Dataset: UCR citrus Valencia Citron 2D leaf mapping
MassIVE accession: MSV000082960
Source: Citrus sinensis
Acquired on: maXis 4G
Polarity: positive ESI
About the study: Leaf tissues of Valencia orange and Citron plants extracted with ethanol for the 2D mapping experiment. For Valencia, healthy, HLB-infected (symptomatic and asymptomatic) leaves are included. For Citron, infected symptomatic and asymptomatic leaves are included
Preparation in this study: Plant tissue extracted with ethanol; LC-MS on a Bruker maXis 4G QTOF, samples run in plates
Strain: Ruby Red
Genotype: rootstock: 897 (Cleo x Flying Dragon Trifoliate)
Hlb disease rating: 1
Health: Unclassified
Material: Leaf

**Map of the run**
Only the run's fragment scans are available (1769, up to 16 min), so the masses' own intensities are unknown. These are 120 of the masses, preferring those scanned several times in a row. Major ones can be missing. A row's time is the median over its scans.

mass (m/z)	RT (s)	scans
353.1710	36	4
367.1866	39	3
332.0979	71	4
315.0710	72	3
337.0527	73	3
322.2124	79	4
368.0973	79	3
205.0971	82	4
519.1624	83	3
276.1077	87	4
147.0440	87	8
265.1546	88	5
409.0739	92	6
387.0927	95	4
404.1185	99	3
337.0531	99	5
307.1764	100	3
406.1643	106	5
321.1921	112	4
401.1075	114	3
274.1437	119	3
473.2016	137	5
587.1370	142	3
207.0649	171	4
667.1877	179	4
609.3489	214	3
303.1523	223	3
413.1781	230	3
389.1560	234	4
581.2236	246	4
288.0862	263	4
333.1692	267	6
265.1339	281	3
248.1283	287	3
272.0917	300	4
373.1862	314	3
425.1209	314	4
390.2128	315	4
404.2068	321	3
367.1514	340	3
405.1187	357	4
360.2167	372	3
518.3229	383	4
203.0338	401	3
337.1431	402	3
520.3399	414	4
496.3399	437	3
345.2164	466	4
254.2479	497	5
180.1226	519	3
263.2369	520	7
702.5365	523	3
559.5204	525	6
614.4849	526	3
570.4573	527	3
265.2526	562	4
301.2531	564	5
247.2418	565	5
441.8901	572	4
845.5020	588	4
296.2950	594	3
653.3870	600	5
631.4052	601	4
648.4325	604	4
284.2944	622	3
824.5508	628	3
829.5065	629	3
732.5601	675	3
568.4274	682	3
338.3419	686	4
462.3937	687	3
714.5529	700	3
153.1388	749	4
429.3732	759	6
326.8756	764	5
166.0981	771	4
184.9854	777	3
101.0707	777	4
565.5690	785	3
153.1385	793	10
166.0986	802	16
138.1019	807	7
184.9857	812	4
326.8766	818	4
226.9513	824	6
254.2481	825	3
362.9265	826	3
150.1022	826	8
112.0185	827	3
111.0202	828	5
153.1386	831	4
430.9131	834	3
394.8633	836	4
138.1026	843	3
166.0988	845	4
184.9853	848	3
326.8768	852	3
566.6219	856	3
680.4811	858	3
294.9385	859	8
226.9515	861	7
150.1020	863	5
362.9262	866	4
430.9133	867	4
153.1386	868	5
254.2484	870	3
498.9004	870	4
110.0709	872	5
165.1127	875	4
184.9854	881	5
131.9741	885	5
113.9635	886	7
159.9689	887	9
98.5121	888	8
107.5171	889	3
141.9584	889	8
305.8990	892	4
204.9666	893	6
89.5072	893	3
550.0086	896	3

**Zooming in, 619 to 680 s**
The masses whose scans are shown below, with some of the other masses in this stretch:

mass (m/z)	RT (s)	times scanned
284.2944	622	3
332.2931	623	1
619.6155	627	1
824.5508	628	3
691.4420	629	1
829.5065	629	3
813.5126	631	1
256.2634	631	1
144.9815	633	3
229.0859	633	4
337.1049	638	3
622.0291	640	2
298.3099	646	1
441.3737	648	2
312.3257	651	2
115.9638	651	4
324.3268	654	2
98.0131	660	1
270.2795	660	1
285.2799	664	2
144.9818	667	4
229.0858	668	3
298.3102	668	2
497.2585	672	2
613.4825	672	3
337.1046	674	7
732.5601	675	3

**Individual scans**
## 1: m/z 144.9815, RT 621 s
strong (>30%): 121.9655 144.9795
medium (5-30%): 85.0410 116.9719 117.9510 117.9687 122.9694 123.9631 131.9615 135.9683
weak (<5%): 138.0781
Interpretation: Reads as inorganic or metal-containing ion.

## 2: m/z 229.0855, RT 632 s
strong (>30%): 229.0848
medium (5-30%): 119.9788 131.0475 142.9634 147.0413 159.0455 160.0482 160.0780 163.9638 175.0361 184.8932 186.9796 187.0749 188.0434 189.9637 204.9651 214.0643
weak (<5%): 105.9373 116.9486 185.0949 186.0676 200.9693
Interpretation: Tentative composition C14H13O3+.

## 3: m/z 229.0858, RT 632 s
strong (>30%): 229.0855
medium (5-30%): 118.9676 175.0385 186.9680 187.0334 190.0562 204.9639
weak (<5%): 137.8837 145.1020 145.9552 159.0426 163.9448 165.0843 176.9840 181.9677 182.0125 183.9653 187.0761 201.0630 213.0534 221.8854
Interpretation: Tentative composition C14H13O3+.

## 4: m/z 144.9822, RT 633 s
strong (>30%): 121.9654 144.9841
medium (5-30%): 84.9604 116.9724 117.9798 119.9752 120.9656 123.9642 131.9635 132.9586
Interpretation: Reads as inorganic or metal-containing ion.

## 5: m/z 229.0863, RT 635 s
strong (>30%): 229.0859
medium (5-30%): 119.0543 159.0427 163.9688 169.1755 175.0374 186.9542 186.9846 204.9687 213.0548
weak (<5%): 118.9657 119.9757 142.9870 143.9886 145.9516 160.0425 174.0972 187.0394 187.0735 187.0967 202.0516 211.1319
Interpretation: Composition C14H13O3+; not identified further.

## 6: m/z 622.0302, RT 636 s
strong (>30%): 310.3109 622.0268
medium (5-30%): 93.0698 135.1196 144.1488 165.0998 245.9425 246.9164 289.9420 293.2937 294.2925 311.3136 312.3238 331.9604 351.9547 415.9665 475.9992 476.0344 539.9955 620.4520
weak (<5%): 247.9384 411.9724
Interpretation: By mass alone: 144.1488 C7H18N3+, 93.0698 C7H9+.

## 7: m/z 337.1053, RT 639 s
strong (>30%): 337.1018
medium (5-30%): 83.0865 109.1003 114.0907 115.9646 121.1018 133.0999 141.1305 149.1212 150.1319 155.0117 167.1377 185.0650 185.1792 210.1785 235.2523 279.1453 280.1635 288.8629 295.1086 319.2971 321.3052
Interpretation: By mass alone: 121.1018 C9H13+, 83.0865 C6H11+.

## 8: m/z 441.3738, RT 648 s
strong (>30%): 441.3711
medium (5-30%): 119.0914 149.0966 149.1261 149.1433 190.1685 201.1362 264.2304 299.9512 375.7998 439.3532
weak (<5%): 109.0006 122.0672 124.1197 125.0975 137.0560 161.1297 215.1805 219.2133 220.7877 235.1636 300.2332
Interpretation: Tentative composition C30H49O2+.

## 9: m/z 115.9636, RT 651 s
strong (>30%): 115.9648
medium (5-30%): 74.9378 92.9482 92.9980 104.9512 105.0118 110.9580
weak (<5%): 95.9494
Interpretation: Reads as inorganic or metal-containing ion.

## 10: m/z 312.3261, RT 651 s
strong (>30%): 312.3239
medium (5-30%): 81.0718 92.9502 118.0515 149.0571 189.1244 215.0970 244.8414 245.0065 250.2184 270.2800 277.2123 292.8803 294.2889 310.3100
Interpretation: Tentative composition C20H42NO+.

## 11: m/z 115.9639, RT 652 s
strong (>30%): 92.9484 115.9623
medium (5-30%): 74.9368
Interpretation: Reads as inorganic or metal-containing ion. A better scan would help confirm this.

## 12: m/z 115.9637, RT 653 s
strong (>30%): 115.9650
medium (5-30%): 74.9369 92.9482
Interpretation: Reads as inorganic or metal-containing ion. A better scan would help confirm this.

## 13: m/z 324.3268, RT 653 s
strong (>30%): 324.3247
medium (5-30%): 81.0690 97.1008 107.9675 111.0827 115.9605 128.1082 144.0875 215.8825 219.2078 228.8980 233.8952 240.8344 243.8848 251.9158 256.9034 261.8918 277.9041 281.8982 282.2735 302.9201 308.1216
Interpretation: By mass alone: 128.1082 C7H14NO+, 97.1008 C7H13+.

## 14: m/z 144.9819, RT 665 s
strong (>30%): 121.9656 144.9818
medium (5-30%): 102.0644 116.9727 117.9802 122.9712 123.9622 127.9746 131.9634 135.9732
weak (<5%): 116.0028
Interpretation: Reads as inorganic or metal-containing ion.

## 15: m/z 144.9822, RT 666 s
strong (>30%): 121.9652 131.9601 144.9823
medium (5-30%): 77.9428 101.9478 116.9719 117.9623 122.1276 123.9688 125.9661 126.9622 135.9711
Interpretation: Tentative composition C5H2N2NaS+. Some main peaks are unassigned, so the spectrum may be mixed.

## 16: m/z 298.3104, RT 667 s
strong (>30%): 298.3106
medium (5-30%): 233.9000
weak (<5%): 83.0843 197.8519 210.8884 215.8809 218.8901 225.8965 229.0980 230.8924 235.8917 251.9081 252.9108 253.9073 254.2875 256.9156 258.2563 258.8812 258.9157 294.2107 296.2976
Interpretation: Tentative composition C19H40NO+.

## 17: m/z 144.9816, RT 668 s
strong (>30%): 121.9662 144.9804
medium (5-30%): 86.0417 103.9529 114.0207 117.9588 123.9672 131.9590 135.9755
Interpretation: Reads as inorganic or metal-containing ion.

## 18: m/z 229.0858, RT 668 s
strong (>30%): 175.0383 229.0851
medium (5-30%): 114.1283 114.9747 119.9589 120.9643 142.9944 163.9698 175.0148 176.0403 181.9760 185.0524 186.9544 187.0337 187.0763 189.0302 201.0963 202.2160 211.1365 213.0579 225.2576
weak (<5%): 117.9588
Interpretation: Tentative composition C14H13O3+.

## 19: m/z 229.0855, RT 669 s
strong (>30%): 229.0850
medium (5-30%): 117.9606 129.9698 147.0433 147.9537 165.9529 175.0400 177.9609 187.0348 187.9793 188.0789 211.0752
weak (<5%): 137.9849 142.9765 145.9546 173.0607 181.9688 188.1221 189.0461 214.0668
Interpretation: Composition C14H13O3+; not identified further.

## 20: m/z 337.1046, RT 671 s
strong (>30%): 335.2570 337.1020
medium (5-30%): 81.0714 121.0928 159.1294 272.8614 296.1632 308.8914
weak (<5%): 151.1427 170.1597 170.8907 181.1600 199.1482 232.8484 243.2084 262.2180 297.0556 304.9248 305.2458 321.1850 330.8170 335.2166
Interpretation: Tentative composition C18H18NaO5+. A better scan would help confirm this.

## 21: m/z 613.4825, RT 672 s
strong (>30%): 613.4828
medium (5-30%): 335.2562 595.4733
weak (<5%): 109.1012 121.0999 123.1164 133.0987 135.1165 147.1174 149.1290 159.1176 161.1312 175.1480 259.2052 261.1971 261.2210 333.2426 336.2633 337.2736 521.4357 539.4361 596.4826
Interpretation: Ion C39H65O5+, likely [M+H]+ of C39H64O5; structure open. Class: Glycerolipids.
Peak formulas, by exact mass:
- 613.4828 = C39H65O5+ precursor
- 595.4733 = C39H63O4+ (loss of H2O)
- 521.4357 = C36H57O2+ (loss of C3H8O3)
- 337.2736 = C21H37O3+
- 335.2562 = C21H35O3+
- 333.2426 = C21H33O3+
- 261.2210 = C18H29O+
- 259.2052 = C18H27O+
- 175.1480 = C13H19+
- 161.1312 = C12H17+
- 159.1176 = C12H15+
- 147.1174 = C11H15+
- 135.1165 = C10H15+
- 123.1164 = C9H15+
- 121.0999 = C9H13+
- 109.1012 = C8H13+

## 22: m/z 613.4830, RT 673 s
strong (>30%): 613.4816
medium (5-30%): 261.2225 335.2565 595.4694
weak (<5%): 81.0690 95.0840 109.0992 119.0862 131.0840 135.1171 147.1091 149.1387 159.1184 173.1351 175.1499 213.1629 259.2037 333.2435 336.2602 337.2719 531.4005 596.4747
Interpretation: Tentative composition C39H65O5+.
Peak formulas, by exact mass:
- 613.4816 = C39H65O5+ precursor
- 595.4694 = C39H63O4+ (loss of H2O)
- 531.4005 = C33H55O5+ (loss of C6H10)
- 337.2719 = C21H37O3+
- 335.2565 = C21H35O3+
- 333.2435 = C21H33O3+
- 261.2225 = C18H29O+
- 259.2037 = C18H27O+
- 213.1629 = C16H21+
- 135.1171 = C10H15+
- 131.0840 = C10H11+
- 119.0862 = C9H11+
- 95.0840 = C7H11+
- 81.0690 = C6H9+

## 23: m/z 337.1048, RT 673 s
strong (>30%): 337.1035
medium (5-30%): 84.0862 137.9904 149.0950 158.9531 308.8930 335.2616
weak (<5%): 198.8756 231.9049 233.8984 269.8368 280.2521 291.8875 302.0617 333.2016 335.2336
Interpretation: Tentative composition C18H18NaO5+. A better scan would help confirm this.

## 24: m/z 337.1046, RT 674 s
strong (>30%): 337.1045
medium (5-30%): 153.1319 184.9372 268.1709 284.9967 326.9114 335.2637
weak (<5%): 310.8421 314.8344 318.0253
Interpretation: Tentative composition C18H18NaO5+. A better scan would help confirm this.

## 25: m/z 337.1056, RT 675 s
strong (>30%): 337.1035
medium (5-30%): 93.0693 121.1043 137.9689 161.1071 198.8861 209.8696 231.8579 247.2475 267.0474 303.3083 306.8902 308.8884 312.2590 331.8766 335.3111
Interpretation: Tentative composition C18H18NaO5+. A better scan would help confirm this.

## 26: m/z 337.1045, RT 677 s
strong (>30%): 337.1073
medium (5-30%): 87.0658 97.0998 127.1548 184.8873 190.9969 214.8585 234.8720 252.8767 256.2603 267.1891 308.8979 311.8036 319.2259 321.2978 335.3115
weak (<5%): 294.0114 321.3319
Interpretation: Tentative composition C18H18NaO5+. A better scan would help confirm this.

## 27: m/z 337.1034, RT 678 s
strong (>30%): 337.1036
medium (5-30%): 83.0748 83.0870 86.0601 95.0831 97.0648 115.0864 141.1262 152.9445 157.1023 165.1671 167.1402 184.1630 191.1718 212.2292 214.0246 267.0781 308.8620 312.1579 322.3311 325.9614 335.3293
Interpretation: Tentative composition C18H18NaO5+. A better scan would help confirm this.

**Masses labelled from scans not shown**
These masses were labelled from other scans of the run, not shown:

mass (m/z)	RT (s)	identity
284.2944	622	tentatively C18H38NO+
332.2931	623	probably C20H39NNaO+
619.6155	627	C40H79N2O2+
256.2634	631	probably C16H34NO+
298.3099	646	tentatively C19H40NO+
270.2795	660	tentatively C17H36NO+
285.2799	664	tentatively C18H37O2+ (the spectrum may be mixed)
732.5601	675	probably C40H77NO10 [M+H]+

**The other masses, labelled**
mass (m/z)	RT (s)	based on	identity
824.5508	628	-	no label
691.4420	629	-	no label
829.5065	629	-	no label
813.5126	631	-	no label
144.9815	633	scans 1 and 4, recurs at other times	probably an inorganic or metal-containing ion (perhaps background, or a peak's tail)
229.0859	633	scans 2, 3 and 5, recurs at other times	tentatively C14H13O3+ (perhaps background, or a peak's tail)
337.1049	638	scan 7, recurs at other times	no label (perhaps background, or a peak's tail)
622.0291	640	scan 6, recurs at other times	no label (perhaps background, or a peak's tail)
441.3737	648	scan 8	tentatively C30H49O2+
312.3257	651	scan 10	tentatively C20H42NO+
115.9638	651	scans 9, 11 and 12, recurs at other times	probably an inorganic or metal-containing ion (perhaps background, or a peak's tail)
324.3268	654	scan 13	no label
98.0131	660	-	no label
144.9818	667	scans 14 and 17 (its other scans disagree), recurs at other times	probably an inorganic or metal-containing ion (perhaps background, or a peak's tail)
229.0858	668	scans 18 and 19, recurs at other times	tentatively C14H13O3+ (perhaps background, or a peak's tail)
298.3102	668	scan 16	tentatively C19H40NO+
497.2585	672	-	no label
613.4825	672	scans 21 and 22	probably C39H64O5 [M+H]+
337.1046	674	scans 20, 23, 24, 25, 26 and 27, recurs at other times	tentatively C18H18NaO5+ (perhaps background, or a peak's tail)